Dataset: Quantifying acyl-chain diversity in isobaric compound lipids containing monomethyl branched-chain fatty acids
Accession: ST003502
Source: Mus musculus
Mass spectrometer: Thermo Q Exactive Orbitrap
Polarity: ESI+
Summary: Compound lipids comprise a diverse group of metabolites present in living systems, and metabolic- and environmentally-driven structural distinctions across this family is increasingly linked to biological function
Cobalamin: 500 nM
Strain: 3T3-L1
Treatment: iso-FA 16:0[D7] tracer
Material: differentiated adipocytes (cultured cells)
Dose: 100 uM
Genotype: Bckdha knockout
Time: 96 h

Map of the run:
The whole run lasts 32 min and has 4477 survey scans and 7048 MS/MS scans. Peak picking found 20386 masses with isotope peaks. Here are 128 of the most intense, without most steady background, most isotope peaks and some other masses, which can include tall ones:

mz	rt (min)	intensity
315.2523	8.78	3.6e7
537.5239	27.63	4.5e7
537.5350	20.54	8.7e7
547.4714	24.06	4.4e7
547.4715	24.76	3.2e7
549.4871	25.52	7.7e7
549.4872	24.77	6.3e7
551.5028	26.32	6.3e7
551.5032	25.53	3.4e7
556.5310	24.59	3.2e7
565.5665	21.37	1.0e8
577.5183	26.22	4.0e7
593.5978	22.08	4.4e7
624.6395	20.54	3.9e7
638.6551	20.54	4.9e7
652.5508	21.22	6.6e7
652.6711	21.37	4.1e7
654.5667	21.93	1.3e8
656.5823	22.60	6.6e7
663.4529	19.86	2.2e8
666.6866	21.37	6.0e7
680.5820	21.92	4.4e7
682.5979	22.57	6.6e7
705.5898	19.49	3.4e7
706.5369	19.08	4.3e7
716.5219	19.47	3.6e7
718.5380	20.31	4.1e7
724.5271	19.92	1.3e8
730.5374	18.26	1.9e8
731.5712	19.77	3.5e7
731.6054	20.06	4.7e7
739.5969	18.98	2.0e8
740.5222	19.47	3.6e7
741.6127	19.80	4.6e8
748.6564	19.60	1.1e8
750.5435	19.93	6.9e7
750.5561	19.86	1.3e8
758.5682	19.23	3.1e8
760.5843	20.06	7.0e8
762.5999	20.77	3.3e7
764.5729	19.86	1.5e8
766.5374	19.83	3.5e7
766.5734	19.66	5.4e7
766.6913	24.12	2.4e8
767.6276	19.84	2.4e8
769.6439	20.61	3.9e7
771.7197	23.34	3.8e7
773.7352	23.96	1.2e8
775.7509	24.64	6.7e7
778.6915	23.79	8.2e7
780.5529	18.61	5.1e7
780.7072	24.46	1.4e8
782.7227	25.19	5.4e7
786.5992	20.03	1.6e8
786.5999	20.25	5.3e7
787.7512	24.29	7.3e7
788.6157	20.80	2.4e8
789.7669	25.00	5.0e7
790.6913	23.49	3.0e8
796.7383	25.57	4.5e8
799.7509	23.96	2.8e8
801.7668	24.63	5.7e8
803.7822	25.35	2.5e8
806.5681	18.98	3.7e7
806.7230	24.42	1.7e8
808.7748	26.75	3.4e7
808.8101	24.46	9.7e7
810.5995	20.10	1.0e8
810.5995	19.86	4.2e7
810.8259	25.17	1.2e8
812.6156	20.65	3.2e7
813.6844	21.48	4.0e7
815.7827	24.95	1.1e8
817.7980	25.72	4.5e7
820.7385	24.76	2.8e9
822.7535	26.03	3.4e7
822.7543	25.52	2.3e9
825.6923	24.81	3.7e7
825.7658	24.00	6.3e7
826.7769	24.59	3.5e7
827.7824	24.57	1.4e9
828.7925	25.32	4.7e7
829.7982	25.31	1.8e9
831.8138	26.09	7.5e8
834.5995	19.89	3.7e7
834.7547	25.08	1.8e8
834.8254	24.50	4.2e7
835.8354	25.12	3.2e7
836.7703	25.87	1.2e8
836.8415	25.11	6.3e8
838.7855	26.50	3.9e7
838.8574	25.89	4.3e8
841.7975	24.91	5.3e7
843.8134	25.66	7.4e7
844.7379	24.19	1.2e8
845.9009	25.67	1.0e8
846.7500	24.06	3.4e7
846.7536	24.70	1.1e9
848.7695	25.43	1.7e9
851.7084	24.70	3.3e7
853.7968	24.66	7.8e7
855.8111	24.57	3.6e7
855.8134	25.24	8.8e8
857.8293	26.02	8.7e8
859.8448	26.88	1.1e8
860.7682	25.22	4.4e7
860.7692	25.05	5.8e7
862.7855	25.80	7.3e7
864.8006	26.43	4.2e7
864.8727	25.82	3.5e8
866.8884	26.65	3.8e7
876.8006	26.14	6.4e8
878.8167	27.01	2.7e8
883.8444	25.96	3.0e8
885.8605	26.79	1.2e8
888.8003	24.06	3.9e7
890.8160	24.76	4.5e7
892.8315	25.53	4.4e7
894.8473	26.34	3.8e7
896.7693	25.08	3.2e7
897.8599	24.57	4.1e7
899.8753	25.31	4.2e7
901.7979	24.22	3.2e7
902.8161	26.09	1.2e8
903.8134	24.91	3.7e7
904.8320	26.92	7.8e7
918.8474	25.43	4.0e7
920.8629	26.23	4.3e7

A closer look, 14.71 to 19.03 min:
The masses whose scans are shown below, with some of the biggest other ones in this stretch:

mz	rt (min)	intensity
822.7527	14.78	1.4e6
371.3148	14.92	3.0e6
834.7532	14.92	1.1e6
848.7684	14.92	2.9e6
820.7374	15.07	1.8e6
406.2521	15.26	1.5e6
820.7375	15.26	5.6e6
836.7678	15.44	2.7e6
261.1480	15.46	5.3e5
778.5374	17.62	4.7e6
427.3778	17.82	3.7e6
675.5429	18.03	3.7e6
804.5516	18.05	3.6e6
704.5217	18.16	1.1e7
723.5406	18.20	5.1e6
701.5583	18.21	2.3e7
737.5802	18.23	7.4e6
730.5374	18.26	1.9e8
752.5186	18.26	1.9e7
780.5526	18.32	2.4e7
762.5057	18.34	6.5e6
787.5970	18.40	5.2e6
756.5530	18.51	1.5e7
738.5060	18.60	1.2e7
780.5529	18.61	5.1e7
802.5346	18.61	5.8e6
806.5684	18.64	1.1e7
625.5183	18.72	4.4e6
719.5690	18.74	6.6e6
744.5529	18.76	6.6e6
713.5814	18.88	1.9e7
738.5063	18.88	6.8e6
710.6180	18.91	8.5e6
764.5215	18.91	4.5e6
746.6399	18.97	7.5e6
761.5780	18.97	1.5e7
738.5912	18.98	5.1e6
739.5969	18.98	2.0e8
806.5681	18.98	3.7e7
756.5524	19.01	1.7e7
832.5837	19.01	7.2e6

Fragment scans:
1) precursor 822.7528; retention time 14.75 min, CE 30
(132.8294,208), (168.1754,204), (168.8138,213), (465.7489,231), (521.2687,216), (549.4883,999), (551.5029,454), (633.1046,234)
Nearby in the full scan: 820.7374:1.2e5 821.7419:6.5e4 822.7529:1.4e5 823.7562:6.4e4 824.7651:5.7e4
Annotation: Lipid: TG 48:1 (C51H96O6, [M+NH4]+).
Assigned peaks: m/z 551.5029 C35H67O4+; m/z 549.4883 C35H65O4+

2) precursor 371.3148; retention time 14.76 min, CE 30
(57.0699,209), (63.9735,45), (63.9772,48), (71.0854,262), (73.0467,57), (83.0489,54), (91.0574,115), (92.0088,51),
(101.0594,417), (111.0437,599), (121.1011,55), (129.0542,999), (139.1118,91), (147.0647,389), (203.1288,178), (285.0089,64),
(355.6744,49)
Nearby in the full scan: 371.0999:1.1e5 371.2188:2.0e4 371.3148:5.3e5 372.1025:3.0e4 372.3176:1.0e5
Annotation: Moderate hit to Di(2-ethylhexyl) adipate, CCCCC(CC)COC(=O)CCCCC(=O)OCC(CC)CCCC; C22H42O4 as [M+H]+. The formula is firmer than the structure.
Assigned peaks: m/z 147.0647 C6H11O4+; m/z 129.0542 C6H9O3+; m/z 111.0437 C6H7O2+; m/z 101.0594 C5H9O2+; m/z 83.0489 C5H7O+; m/z 71.0854 C5H11+; m/z 57.0699 C4H9+

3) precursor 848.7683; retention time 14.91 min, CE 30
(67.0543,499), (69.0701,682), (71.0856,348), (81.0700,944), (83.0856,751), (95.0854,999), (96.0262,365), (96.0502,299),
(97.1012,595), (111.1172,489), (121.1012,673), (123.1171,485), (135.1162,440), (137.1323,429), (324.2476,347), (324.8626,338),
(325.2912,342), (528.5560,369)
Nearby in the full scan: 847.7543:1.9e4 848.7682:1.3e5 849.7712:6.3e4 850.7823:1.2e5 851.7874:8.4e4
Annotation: Tentative composition C53H102NO6+.
Assigned peaks: m/z 137.1323 C10H17+; m/z 135.1162 C10H15+; m/z 123.1171 C9H15+; m/z 121.1012 C9H13+; m/z 111.1172 C8H15+; m/z 97.1012 C7H13+; m/z 95.0854 C7H11+; m/z 83.0856 C6H11+; m/z 81.0700 C6H9+; m/z 71.0856 C5H11+; m/z 69.0701 C5H9+; m/z 67.0543 C5H7+

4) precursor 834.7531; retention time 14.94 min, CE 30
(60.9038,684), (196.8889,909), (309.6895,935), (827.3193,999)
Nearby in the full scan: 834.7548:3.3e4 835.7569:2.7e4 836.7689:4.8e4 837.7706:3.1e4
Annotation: Tentative composition C52H100NO6+. Some main peaks are unassigned, so the spectrum may be mixed.

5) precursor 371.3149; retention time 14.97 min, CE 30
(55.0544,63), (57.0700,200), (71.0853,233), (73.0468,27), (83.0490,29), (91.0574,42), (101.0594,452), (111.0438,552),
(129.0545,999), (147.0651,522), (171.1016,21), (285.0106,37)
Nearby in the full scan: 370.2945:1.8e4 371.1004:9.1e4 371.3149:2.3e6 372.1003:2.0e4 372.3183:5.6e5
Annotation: Di(2-ethylhexyl) adipate, C22H42O4, [M+H]+, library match (level 2). SMILES CCCCC(CC)COC(=O)CCCCC(=O)OCC(CC)CCCC.
Assigned peaks: m/z 147.0651 C6H11O4+; m/z 129.0545 C6H9O3+; m/z 111.0438 C6H7O2+; m/z 101.0594 C5H9O2+; m/z 83.0490 C5H7O+; m/z 71.0853 C5H11+; m/z 57.0700 C4H9+ from *CCCC; m/z 55.0544 C4H7+

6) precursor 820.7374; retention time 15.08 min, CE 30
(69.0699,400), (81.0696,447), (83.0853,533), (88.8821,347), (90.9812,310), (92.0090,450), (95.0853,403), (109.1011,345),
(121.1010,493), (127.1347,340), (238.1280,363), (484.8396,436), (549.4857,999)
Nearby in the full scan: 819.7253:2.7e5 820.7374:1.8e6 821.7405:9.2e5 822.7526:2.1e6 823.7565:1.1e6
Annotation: Ion formula C51H98NO6+; adduct and structure open.
Assigned peaks: m/z 549.4857 C35H65O4+; m/z 238.1280 C9H20NO6+; m/z 121.1010 C9H13+; m/z 109.1011 C8H13+; m/z 95.0853 C7H11+; m/z 83.0853 C6H11+; m/z 81.0696 C6H9+; m/z 69.0699 C5H9+

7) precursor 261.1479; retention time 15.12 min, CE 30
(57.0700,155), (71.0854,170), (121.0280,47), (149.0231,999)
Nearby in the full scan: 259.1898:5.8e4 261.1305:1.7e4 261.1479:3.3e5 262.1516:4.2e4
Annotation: Ion formula C16H21O3+; adduct and structure open.
Assigned peaks: m/z 149.0231 C8H5O3+; m/z 121.0280 C7H5O2+; m/z 71.0854 C5H11+; m/z 57.0700 C4H9+

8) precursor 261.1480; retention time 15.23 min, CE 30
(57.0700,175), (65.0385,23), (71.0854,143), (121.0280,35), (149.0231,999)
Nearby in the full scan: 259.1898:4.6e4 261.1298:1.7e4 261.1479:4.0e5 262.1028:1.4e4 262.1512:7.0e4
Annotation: Ion formula C16H21O3+; adduct and structure open.
Assigned peaks: m/z 149.0231 C8H5O3+; m/z 71.0854 C5H11+; m/z 57.0700 C4H9+

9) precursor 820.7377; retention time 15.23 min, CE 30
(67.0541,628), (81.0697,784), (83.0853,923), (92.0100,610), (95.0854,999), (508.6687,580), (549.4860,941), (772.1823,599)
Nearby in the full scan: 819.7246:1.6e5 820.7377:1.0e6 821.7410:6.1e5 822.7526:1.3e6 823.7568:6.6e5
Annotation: Tentative composition C51H98NO6+.
Assigned peaks: m/z 549.4860 C35H65O4+; m/z 95.0854 C7H11+; m/z 83.0853 C6H11+; m/z 81.0697 C6H9+; m/z 67.0541 C5H7+

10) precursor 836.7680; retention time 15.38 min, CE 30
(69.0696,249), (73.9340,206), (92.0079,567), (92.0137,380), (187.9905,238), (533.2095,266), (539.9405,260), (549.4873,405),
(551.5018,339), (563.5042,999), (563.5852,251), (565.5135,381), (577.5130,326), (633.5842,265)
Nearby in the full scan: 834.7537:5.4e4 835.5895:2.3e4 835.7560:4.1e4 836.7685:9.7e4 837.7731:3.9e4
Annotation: triacylglycerol; TG 49:1; C52H98O6; [M+NH4]+.
Assigned peaks: m/z 563.5042 C36H67O4+; m/z 551.5018 C35H67O4+; m/z 549.4873 C35H65O4+; m/z 69.0696 C5H9+

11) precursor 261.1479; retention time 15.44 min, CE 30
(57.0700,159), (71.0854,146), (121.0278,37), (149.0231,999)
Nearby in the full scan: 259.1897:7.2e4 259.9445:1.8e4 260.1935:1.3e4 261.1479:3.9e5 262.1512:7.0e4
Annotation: Ion formula C16H21O3+; adduct and structure open.
Assigned peaks: m/z 149.0231 C8H5O3+; m/z 71.0854 C5H11+; m/z 57.0700 C4H9+

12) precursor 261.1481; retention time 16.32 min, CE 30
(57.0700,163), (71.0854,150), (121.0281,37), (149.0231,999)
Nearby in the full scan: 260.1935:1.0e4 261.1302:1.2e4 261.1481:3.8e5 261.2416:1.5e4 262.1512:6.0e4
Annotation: Ion formula C16H21O3+; adduct and structure open.
Assigned peaks: m/z 149.0231 C8H5O3+; m/z 71.0854 C5H11+; m/z 57.0700 C4H9+

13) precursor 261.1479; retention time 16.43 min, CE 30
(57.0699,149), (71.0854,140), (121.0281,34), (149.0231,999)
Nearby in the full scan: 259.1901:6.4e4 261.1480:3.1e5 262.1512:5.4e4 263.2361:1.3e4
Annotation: Ion formula C16H21O3+; adduct and structure open. Class: Benzene and substituted derivatives.
Assigned peaks: m/z 149.0231 C8H5O3+; m/z 71.0854 C5H11+; m/z 57.0699 C4H9+

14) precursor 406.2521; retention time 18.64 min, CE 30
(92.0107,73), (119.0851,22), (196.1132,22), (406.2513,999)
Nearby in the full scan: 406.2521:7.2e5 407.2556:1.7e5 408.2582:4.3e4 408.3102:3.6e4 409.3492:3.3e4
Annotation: Tentative composition C30H32N+. A better scan would help confirm this.

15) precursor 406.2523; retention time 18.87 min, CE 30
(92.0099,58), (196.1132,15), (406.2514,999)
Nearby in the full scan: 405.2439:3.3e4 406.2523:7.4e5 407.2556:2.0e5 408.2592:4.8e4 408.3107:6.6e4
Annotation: Tentative composition C30H32N+. A better scan would help confirm this.

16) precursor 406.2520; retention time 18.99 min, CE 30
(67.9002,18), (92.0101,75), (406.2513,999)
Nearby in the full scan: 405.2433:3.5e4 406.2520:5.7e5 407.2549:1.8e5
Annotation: Tentative composition C30H32N+. A better scan would help confirm this.

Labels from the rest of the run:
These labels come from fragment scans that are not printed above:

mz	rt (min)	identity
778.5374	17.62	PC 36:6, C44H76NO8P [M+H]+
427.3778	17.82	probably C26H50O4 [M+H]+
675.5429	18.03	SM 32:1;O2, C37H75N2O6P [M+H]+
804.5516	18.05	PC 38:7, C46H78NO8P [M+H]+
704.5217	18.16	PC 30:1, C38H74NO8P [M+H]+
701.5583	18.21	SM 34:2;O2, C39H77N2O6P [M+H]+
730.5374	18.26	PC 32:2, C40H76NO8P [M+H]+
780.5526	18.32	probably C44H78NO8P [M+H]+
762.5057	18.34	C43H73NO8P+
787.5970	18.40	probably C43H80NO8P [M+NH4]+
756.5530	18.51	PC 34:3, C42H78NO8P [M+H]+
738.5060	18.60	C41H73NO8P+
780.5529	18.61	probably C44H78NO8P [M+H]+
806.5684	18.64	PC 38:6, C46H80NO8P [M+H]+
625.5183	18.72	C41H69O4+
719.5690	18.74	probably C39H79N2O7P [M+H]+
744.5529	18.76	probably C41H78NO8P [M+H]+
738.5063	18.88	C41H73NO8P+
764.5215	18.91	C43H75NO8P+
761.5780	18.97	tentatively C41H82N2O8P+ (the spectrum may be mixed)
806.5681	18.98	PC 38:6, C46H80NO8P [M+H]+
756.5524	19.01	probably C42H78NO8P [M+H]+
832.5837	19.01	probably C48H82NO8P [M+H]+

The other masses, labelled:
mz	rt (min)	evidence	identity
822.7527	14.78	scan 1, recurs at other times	TG 48:1, C51H96O6 [M+NH4]+ (perhaps background, or a peak's tail)
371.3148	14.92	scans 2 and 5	putatively Di(2-ethylhexyl) adipate, C22H42O4 [M+H]+, usually a lab contaminant
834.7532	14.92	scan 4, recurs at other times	tentatively C52H100NO6+ (the spectrum may be mixed) (perhaps background, or a peak's tail)
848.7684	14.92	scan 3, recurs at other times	tentatively C53H102NO6+ (perhaps background, or a peak's tail)
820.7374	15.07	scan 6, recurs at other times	C51H98NO6+ (perhaps background, or a peak's tail)
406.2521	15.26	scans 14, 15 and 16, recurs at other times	tentatively C30H32N+ (perhaps background, or a peak's tail)
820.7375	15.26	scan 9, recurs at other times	tentatively C51H98NO6+ (perhaps background, or a peak's tail)
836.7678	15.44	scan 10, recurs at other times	TG 49:1, C52H98O6 [M+NH4]+ (perhaps background, or a peak's tail)
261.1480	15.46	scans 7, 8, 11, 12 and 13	C16H21O3+
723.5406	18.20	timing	probably [M+Na]+ of the molecule that gives 701.5583 (SM 34:2;O2)
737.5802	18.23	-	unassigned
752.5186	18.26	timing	probably [M+Na]+ of the molecule that gives 730.5374 (PC 32:2)
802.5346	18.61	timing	probably [M+Na]+ of the molecule that gives 780.5529 (C44H78NO8P)
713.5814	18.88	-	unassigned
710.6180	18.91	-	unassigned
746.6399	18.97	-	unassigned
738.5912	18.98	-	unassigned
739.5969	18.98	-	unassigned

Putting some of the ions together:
- At 18.21 min, 2 masses probably come from one molecule, SM 34:2;O2 (C39H77N2O6P): 701.5583 [M+H]+ and 723.5406 [M+Na]+.
- At 18.26 min, 2 masses probably come from one molecule, PC 32:2 (C40H76NO8P): 730.5374 [M+H]+ and 752.5186 [M+Na]+.
- At 18.61 min, 2 masses probably come from one molecule, C44H78NO8P: 780.5529 [M+H]+ and 802.5346 [M+Na]+.